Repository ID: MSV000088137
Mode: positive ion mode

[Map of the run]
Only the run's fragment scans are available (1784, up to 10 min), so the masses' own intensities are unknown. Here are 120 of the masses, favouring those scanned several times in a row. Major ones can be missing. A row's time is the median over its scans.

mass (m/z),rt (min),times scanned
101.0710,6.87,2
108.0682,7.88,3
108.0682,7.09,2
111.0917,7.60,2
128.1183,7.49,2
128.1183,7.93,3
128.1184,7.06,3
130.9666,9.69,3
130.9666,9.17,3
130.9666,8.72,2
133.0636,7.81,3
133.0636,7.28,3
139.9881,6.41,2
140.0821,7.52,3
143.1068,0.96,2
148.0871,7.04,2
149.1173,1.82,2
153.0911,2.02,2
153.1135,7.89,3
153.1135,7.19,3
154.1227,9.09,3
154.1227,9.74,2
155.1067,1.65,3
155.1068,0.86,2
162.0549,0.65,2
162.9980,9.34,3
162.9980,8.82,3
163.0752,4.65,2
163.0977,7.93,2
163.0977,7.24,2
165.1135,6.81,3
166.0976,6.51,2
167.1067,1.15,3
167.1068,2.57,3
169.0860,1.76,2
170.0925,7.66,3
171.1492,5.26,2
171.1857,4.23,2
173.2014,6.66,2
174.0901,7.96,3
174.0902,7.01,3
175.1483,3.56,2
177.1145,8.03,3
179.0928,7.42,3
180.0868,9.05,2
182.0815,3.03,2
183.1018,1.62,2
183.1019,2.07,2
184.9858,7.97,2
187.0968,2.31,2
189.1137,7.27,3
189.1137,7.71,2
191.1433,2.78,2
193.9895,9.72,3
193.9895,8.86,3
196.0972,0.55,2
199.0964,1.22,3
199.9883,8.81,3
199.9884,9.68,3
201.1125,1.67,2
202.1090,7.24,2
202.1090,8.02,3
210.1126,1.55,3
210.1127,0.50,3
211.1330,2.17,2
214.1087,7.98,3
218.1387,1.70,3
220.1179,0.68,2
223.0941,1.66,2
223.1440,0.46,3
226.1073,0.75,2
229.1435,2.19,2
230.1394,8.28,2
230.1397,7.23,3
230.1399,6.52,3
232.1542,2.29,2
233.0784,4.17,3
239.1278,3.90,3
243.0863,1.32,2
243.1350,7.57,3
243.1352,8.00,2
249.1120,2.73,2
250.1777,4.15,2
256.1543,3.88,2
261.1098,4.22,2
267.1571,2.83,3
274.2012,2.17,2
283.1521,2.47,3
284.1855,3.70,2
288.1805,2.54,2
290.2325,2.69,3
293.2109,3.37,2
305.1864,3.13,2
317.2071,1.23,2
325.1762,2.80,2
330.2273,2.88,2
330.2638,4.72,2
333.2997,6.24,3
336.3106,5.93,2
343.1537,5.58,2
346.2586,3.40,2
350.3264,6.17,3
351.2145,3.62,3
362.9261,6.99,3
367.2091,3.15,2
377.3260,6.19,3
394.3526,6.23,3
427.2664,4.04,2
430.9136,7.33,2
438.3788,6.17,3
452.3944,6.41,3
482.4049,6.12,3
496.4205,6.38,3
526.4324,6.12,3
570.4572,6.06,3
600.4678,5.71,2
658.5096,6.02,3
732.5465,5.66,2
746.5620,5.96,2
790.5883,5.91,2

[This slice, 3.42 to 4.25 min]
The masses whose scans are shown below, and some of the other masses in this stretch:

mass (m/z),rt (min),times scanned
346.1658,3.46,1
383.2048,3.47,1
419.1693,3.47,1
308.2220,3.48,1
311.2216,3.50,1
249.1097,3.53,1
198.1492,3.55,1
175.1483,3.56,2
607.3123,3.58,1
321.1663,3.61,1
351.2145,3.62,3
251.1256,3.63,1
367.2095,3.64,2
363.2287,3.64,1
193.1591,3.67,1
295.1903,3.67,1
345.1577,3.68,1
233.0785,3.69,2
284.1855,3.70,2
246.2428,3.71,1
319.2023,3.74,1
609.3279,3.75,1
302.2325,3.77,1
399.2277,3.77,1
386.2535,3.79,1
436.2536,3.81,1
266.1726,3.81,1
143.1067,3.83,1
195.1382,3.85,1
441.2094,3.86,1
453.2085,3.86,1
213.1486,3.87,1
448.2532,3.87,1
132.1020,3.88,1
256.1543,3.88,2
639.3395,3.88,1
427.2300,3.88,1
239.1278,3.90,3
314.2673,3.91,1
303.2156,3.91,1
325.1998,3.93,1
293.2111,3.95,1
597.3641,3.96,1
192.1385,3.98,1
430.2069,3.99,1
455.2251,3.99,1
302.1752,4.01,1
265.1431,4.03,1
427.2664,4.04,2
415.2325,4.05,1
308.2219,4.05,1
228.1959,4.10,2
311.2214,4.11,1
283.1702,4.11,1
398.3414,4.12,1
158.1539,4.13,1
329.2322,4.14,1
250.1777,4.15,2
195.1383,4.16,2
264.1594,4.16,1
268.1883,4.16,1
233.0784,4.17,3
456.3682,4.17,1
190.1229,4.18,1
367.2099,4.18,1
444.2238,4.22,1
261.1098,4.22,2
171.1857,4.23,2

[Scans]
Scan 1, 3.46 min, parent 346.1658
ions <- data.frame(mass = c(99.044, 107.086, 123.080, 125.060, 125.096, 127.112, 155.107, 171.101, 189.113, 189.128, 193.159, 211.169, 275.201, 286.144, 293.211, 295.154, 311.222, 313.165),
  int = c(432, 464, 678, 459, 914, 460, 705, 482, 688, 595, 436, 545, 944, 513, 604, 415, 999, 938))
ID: Composition C19H24NO5+; not identified further. A better scan would help confirm this.
Fragment ions: 99.044 = C5H7O2+; 107.086 = C8H11+; 123.080 = C8H11O+; 125.060 = C7H9O2+; 125.096 = C8H13O+; 127.112 = C8H15O+; 155.107 = C9H15O2+; 171.101 = C9H15O3+; 189.113 = C9H17O4+; 189.128 = C13H17O+; 193.159 = C13H21O+; 286.144 = C17H20NO3+

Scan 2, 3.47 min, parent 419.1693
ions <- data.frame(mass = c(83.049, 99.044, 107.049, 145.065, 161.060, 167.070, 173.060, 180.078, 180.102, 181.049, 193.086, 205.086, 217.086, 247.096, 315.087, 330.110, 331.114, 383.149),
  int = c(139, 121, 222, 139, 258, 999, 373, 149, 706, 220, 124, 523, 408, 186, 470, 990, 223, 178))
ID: Tentatively syringaresinol, COc1cc(C2OCC3C(c4cc(OC)c(O)c(OC)c4)OCC23)cc(OC)c1O (C22H26O8, [M+H]+).
Fragment ions: 83.049 = C5H7O+; 99.044 = C5H7O2+; 107.049 = C7H7O+; 145.065 = C10H9O+; 161.060 = C10H9O2+; 167.070 = C9H11O3+; 173.060 = C11H9O2+; 180.078 = C10H12O3+•; 181.049 = C9H9O4+; 193.086 = C11H13O3+; 205.086 = C12H13O3+; 217.086 = C13H13O3+; 247.096 = C14H15O4+; 315.087 = C17H15O6+; 330.110 = C18H18O6+•; 383.149 = C22H23O6+
Ranked candidates for C22H26O8 [M+H]+: 0.64 syringaresinol, COc1cc(C2OCC3C(c4cc(OC)c(O)c(OC)c4)OCC23)cc(OC)c1O; 0.36 something else

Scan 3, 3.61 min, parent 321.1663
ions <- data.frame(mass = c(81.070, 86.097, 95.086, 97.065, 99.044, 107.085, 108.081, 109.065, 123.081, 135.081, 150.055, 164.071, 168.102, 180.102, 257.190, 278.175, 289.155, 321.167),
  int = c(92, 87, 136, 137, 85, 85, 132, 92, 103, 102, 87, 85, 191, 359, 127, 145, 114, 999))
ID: Best ion formula, uncertain: C13H25N2O7+. The call may need more than this one scan.
Fragment ions: 81.070 = C6H9+; 86.097 = C5H12N+; 95.086 = C7H11+; 97.065 = C6H9O+; 99.044 = C5H7O2+; 107.085 = C8H11+; 108.081 = C7H10N+; 109.065 = C7H9O+; 123.081 = C8H11O+; 135.081 = C9H11O+; 150.055 = C8H8NO2+; 164.071 = C9H10NO2+; 168.102 = C9H14NO2+; 180.102 = C10H14NO2+; 321.167 = C13H25N2O7+ precursor

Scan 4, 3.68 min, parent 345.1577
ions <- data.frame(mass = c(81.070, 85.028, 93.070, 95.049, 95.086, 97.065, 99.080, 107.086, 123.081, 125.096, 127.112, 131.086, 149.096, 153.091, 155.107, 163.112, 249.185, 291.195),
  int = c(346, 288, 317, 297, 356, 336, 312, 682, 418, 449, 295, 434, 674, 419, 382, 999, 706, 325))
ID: Small ions: 163.112 C11H15O+, 155.107 C9H15O2+, 149.096 C10H13O+, 131.086 C10H11+, 127.112 C8H15O+, 125.096 C8H13O+, 123.081 C8H11O+, 107.086 C8H11+, 99.080 C6H11O+, 97.065 C6H9O+, 95.086 C7H11+, 95.049 C6H7O+, 93.070 C7H9+, 85.028 C4H5O2+, 81.070 C6H9+.

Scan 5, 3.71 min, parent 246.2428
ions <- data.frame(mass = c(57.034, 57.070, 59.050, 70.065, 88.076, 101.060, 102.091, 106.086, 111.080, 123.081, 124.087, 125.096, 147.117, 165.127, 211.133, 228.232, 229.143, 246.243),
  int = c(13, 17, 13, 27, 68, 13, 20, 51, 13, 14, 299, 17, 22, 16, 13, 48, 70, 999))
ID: Composition C14H32NO2+; not identified further.

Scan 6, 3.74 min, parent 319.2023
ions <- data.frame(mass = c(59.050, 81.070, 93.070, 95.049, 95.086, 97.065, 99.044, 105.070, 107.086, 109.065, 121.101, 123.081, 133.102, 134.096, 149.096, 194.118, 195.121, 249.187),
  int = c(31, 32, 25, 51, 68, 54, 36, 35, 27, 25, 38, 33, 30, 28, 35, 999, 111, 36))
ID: Small ions: 97.065 C6H9O+, 95.086 C7H11+, 95.049 C6H7O+. Ranked ion formulas (unconfirmed): C18H27N2O3+ 0.18.

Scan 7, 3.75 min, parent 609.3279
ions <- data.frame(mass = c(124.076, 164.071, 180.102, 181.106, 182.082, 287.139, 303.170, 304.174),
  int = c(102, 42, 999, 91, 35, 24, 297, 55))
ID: Best ion formula, uncertain: C33H45N4O7+. Likely class: Tetrapyrroles and derivatives.
Fragment ions: 124.076 = C7H10NO+; 164.071 = C9H10NO2+; 180.102 = C10H14NO2+; 303.170 = C17H23N2O3+

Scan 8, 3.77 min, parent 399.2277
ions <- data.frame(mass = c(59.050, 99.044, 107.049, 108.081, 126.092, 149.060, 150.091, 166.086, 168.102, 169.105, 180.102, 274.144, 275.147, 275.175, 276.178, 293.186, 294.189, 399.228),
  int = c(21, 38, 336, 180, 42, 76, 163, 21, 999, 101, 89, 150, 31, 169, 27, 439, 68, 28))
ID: C23H31N2O4+; most likely C23H30N2O4 as [M+H]+. No structure assigned.
Fragment ions: 107.049 = C7H7O+; 108.081 = C7H10N+; 126.092 = C7H12NO+; 149.060 = C9H9O2+; 150.091 = C9H12NO+; 168.102 = C9H14NO2+; 180.102 = C10H14NO2+; 274.144 = C16H20NO3+; 275.175 = C16H23N2O2+; 293.186 = C16H25N2O3+; 399.228 = C23H31N2O4+ precursor

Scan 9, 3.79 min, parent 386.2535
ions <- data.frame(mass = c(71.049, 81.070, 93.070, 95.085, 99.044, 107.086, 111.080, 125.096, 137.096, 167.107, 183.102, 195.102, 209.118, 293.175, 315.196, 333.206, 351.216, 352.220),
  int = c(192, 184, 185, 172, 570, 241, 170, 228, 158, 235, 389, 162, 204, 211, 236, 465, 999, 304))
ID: Best ion formula, uncertain: C20H36NO6+.
Fragment ions: 71.049 = C4H7O+; 81.070 = C6H9+; 93.070 = C7H9+; 95.085 = C7H11+; 99.044 = C5H7O2+; 107.086 = C8H11+; 111.080 = C7H11O+; 125.096 = C8H13O+; 137.096 = C9H13O+; 167.107 = C10H15O2+; 183.102 = C10H15O3+; 195.102 = C11H15O3+; 209.118 = C12H17O3+; 293.175 = C17H25O4+; 315.196 = C20H27O3+; 333.206 = C20H29O4+; 351.216 = C20H31O5+

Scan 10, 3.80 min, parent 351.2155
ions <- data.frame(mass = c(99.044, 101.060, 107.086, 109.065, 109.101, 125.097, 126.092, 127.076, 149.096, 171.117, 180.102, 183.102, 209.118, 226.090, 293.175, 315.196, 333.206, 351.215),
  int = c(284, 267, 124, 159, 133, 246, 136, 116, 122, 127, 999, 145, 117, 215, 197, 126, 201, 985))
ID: Precursor loses H2O to 333.206. Small ions: 171.117 C13H15+, 149.096 C10H13O+, 127.076 C7H11O2+, 126.092 C7H12NO+, 125.097 C8H13O+, 109.101 C8H13+, 109.065 C7H9O+, 107.086 C8H11+, 101.060 C5H9O2+, 99.044 C5H7O2+.

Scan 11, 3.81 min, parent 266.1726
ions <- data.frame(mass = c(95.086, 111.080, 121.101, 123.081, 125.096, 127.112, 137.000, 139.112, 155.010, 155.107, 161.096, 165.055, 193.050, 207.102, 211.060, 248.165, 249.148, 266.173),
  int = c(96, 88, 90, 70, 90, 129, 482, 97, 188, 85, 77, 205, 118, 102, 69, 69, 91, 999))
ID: Small ions: 155.107 C9H15O2+, 139.112 C9H15O+, 127.112 C8H15O+, 125.096 C8H13O+, 111.080 C7H11O+, 95.086 C7H11+.

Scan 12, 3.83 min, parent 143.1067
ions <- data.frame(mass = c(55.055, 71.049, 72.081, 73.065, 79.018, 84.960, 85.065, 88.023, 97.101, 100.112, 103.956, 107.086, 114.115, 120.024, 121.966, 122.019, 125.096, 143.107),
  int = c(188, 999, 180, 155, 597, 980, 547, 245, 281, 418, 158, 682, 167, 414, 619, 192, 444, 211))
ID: Best ion formula, uncertain: C8H15O2+. Some main peaks are unassigned, so the spectrum may be mixed.

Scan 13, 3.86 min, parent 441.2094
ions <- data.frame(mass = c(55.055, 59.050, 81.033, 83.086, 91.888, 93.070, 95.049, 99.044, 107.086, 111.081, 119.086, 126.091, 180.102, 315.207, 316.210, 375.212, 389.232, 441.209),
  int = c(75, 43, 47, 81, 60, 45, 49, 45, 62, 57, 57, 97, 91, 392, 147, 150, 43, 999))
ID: Best ion formula, uncertain: C20H34NaO9+. A better scan would help confirm this.

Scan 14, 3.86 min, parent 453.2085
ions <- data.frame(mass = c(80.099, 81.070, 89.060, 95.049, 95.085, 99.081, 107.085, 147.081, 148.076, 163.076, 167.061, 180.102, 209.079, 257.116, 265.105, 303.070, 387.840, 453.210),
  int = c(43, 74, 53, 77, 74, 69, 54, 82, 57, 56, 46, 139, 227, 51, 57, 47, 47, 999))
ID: Best ion formula, uncertain: C21H34NaO9+. A better scan would help confirm this.
Fragment ions: 81.070 = C6H9+; 89.060 = C4H9O2+; 95.049 = C6H7O+; 95.085 = C7H11+; 99.081 = C6H11O+; 107.085 = C8H11+; 147.081 = C10H11O+; 163.076 = C10H11O2+; 209.079 = C9H14NaO4+; 265.105 = C12H18NaO5+; 303.070 = C12H15O9+; 453.210 = C21H34NaO9+ precursor

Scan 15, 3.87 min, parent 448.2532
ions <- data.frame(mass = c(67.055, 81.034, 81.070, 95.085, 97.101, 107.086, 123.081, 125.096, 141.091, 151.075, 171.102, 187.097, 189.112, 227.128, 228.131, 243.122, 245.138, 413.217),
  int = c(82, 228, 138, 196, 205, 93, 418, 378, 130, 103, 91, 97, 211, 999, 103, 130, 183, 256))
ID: Best ion formula, uncertain: C21H38NO9+.
Fragment ions: 67.055 = C5H7+; 81.034 = C5H5O+; 81.070 = C6H9+; 95.085 = C7H11+; 97.101 = C7H13+; 107.086 = C8H11+; 123.081 = C8H11O+; 125.096 = C8H13O+; 141.091 = C8H13O2+; 151.075 = C9H11O2+; 171.102 = C9H15O3+; 187.097 = C9H15O4+; 189.112 = C9H17O4+; 227.128 = C12H19O4+; 243.122 = C12H19O5+; 245.138 = C12H21O5+; 413.217 = C21H33O8+

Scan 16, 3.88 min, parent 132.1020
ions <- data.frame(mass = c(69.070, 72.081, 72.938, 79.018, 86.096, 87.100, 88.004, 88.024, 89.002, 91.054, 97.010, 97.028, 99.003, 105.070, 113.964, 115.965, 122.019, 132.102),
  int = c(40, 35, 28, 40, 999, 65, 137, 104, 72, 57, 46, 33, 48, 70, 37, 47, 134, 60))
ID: [M+H]+ of C6H13NO2; a weak lead is Leucine, CC(C)CC(N)C(=O)O or something close to it.
Fragment ions: 86.096 = C5H12N+; 132.102 = C6H14NO2+ precursor

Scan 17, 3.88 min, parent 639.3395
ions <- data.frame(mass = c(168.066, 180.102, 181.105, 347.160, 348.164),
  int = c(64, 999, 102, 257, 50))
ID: C34H47N4O8+; most likely C34H46N4O8 as [M+H]+. No structure assigned. Likely class: Tetrapyrroles and derivatives.
Fragment ions: 168.066 = C8H10NO3+; 180.102 = C10H14NO2+; 347.160 = C18H23N2O5+

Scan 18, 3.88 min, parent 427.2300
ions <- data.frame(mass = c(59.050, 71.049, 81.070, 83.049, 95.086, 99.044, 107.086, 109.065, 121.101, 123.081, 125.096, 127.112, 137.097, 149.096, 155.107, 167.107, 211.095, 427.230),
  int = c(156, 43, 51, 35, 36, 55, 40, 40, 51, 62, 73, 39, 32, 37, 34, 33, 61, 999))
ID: C20H36NaO8+; most likely C20H36O8 as [M+Na]+. No structure assigned.
Fragment ions: 59.050 = C3H7O+; 71.049 = C4H7O+; 81.070 = C6H9+; 83.049 = C5H7O+; 95.086 = C7H11+; 99.044 = C5H7O2+; 107.086 = C8H11+; 109.065 = C7H9O+; 121.101 = C9H13+; 123.081 = C8H11O+; 125.096 = C8H13O+; 127.112 = C8H15O+; 137.097 = C9H13O+; 149.096 = C10H13O+; 155.107 = C9H15O2+; 167.107 = C10H15O2+; 211.095 = C9H16NaO4+; 427.230 = C20H36NaO8+ precursor

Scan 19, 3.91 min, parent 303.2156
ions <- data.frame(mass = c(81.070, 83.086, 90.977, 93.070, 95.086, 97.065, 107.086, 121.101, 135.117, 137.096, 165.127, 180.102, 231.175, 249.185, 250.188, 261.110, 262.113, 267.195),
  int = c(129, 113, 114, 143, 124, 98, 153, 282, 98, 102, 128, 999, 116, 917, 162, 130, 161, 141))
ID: C16H31O5+; most likely C16H30O5 as [M+H]+. No structure assigned. Likely class: Fatty Acyls.
Fragment ions: 81.070 = C6H9+; 83.086 = C6H11+; 93.070 = C7H9+; 95.086 = C7H11+; 97.065 = C6H9O+; 107.086 = C8H11+; 121.101 = C9H13+; 135.117 = C10H15+; 137.096 = C9H13O+; 165.127 = C11H17O+; 231.175 = C16H23O+; 249.185 = C16H25O2+; 267.195 = C16H27O3+

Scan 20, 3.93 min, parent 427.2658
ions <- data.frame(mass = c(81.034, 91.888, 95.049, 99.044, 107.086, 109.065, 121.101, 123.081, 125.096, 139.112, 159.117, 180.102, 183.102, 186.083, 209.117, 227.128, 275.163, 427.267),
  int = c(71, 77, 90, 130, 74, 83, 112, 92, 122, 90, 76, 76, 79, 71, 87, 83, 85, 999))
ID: C21H40NaO7+; most likely C21H40O7 as [M+Na]+. No structure assigned. Another ion of the same compound would help confirm this.
Fragment ions: 81.034 = C5H5O+; 95.049 = C6H7O+; 99.044 = C5H7O2+; 107.086 = C8H11+; 109.065 = C7H9O+; 121.101 = C9H13+; 123.081 = C8H11O+; 125.096 = C8H13O+; 139.112 = C9H15O+; 159.117 = C12H15+; 183.102 = C10H15O3+; 209.117 = C12H17O3+; 227.128 = C12H19O4+; 427.267 = C21H40NaO7+ precursor

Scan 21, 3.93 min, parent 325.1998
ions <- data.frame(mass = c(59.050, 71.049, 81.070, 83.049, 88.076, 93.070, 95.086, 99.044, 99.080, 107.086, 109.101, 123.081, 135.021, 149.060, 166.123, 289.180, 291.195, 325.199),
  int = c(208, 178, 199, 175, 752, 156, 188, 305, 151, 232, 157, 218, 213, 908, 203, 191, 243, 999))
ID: C16H30NaO5+; most likely C16H30O5 as [M+Na]+. No structure assigned. Another ion of the same compound would help confirm this.
Fragment ions: 59.050 = C3H7O+; 71.049 = C4H7O+; 81.070 = C6H9+; 83.049 = C5H7O+; 93.070 = C7H9+; 95.086 = C7H11+; 99.044 = C5H7O2+; 99.080 = C6H11O+; 107.086 = C8H11+; 109.101 = C8H13+; 123.081 = C8H11O+; 149.060 = C9H9O2+; 325.199 = C16H30NaO5+ precursor

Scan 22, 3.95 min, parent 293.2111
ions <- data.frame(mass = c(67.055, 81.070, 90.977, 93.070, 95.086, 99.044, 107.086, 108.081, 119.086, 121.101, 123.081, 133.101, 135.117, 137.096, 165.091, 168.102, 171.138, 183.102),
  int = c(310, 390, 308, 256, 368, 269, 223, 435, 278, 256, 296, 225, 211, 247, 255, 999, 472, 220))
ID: Composition C18H29O3+; not identified further.
Fragment ions: 67.055 = C5H7+; 81.070 = C6H9+; 93.070 = C7H9+; 95.086 = C7H11+; 99.044 = C5H7O2+; 107.086 = C8H11+; 119.086 = C9H11+; 121.101 = C9H13+; 123.081 = C8H11O+; 133.101 = C10H13+; 135.117 = C10H15+; 137.096 = C9H13O+; 165.091 = C10H13O2+; 171.138 = C10H19O2+; 183.102 = C10H15O3+

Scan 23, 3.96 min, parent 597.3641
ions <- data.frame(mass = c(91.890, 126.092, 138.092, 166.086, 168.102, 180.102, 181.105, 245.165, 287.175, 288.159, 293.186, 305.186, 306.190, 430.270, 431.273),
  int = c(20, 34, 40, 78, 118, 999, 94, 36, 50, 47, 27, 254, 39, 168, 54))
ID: Tentatively Stercobilinogen, CCC1C(=O)NC(Cc2[nH]c(Cc3[nH]c(CC4NC(=O)C(C)C4CC)c(C)c3CCC(=O)O)c(CCC(=O)O)c2C)C1C (C33H48N4O6, [M+H]+). Likely class: Tetrapyrroles and derivatives.
Fragment ions: 138.092 = C8H12NO+; 166.086 = C9H12NO2+; 168.102 = C9H14NO2+; 180.102 = C10H14NO2+; 287.175 = C17H23N2O2+; 288.159 = C17H22NO3+; 305.186 = C17H25N2O3+; 430.270 = C24H36N3O4+
Ranked candidates for C33H48N4O6 [M+H]+: 0.60 Stercobilinogen, CCC1C(=O)NC(Cc2[nH]c(Cc3[nH]c(CC4NC(=O)C(C)C4CC)c(C)c3CCC(=O)O)c(CCC(=O)O)c2C)C1C; 0.40 something else

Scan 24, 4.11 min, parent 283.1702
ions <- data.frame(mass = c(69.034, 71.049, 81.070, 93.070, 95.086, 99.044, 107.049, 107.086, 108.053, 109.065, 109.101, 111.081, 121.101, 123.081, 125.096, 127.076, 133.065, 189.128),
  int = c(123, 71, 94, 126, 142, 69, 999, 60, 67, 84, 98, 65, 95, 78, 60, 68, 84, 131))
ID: Best ion formula, uncertain: C19H23O2+.
Fragment ions: 69.034 = C4H5O+; 71.049 = C4H7O+; 81.070 = C6H9+; 93.070 = C7H9+; 95.086 = C7H11+; 99.044 = C5H7O2+; 107.049 = C7H7O+; 107.086 = C8H11+; 109.065 = C7H9O+; 109.101 = C8H13+; 111.081 = C7H11O+; 121.101 = C9H13+; 123.081 = C8H11O+; 125.096 = C8H13O+; 127.076 = C7H11O2+; 133.065 = C9H9O+; 189.128 = C13H17O+

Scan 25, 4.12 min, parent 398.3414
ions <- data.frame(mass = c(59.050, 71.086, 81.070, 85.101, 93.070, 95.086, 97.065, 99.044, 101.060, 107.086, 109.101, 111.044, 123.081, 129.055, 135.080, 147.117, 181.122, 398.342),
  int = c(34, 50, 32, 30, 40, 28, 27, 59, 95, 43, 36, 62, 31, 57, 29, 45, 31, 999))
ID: Best ion formula, uncertain: C27H44NO+. A better scan would help confirm this.
Fragment ions: 59.050 = C3H7O+; 71.086 = C5H11+; 81.070 = C6H9+; 85.101 = C6H13+; 93.070 = C7H9+; 95.086 = C7H11+; 97.065 = C6H9O+; 107.086 = C8H11+; 109.101 = C8H13+; 123.081 = C8H11O+; 135.080 = C9H11O+; 147.117 = C11H15+; 398.342 = C27H44NO+ precursor

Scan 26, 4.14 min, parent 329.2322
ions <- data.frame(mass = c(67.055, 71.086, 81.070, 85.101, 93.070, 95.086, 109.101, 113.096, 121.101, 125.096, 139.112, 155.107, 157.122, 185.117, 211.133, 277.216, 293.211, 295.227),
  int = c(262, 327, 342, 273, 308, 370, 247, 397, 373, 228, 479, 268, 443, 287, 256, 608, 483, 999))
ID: C18H33O5+; most likely C18H32O5 as [M+H]+. No structure assigned.
Fragment ions: 67.055 = C5H7+; 71.086 = C5H11+; 81.070 = C6H9+; 85.101 = C6H13+; 93.070 = C7H9+; 95.086 = C7H11+; 109.101 = C8H13+; 113.096 = C7H13O+; 121.101 = C9H13+; 125.096 = C8H13O+; 139.112 = C9H15O+; 155.107 = C9H15O2+; 157.122 = C9H17O2+; 185.117 = C10H17O3+; 211.133 = C12H19O3+; 293.211 = C18H29O3+

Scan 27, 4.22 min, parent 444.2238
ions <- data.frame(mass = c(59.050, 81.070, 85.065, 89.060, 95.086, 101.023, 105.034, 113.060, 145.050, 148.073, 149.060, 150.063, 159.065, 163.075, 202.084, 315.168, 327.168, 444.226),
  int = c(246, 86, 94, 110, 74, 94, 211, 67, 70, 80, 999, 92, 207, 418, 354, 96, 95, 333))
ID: C21H34NO9+; most likely C21H30O9 as [M+NH4]+. No structure assigned. A better scan would help confirm this.
Fragment ions: 59.050 = C3H7O+; 81.070 = C6H9+; 85.065 = C5H9O+; 89.060 = C4H9O2+; 95.086 = C7H11+; 101.023 = C4H5O3+; 105.034 = C7H5O+; 113.060 = C6H9O2+; 145.050 = C6H9O4+; 149.060 = C9H9O2+; 159.065 = C7H11O4+; 163.075 = C10H11O2+; 444.226 = C21H34NO9+ precursor

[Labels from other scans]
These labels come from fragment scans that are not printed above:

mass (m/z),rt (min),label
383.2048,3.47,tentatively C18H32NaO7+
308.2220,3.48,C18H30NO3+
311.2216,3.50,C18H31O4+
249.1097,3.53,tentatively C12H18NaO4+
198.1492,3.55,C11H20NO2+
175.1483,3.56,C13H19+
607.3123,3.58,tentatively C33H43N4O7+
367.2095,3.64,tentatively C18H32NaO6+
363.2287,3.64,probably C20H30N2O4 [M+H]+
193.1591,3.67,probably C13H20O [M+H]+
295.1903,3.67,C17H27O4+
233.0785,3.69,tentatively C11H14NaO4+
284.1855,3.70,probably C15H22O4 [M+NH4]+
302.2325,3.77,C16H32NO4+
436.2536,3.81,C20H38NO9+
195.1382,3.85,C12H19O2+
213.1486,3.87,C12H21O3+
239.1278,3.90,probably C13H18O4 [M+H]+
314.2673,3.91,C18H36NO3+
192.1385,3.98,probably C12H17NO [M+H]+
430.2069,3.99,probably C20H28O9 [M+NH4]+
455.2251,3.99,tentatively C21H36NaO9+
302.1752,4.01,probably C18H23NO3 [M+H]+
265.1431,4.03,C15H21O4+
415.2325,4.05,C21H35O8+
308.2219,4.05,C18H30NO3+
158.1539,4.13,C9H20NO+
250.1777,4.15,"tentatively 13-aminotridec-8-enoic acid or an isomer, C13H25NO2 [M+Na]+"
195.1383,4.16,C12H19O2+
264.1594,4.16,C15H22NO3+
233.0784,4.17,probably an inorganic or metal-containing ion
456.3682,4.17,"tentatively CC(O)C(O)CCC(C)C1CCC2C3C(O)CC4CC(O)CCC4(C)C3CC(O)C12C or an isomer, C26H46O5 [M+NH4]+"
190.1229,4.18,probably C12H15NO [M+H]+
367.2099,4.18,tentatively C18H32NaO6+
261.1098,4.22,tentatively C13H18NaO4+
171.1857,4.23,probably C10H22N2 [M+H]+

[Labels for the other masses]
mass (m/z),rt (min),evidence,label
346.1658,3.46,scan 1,probably C19H24NO5+
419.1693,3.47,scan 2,"tentatively syringaresinol, C22H26O8 [M+H]+"
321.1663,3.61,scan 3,tentatively C13H25N2O7+
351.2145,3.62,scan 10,no label
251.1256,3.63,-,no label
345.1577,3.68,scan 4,no label
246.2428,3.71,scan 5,probably C14H32NO2+
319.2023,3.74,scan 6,no label
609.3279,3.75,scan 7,tentatively C33H45N4O7+
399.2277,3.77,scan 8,probably C23H30N2O4 [M+H]+
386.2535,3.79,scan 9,tentatively C20H36NO6+
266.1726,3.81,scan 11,no label
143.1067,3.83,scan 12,tentatively C8H15O2+ (the spectrum may be mixed)
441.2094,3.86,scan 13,tentatively C20H34NaO9+
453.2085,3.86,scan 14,tentatively C21H34NaO9+
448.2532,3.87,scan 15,tentatively C21H38NO9+
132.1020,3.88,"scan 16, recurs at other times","tentatively Leucine or an isomer, C6H13NO2 [M+H]+ (perhaps background, or a peak's tail)"
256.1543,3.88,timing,probably [M+NH4]+ of the molecule that gives 239.1278 (C13H18O4)
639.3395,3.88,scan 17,probably C34H46N4O8 [M+H]+
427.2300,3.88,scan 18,probably C20H36O8 [M+Na]+
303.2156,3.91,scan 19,probably C16H30O5 [M+H]+
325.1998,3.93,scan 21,probably C16H30O5 [M+Na]+
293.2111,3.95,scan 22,C18H29O3+
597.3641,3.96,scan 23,"tentatively Stercobilinogen, C33H48N4O6 [M+H]+"
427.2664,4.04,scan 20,probably C21H40O7 [M+Na]+
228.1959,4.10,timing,probably [M+H]+ of the molecule that gives 250.1777 (tentatively 13-aminotridec-8-enoic acid or an isomer)
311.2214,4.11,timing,probably [M+H-H2O]+ of the molecule that gives 329.2322 (C18H32O5)
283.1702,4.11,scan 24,tentatively C19H23O2+
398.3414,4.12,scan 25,tentatively C27H44NO+
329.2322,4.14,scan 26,probably C18H32O5 [M+H]+
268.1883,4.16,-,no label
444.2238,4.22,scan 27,probably C21H30O9 [M+NH4]+

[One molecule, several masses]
- At 3.90 min, 2 masses probably come from one molecule, C13H18O4: 239.1278 [M+H]+ and 256.1543 [M+NH4]+.
- At 4.14 min, 2 masses probably come from one molecule, C18H32O5: 329.2322 [M+H]+ and 311.2214 [M+H-H2O]+.
- At 4.15 min, 2 masses probably come from one molecule, tentatively 13-aminotridec-8-enoic acid or an isomer (C13H25NO2): 250.1777 [M+Na]+ and 228.1959 [M+H]+.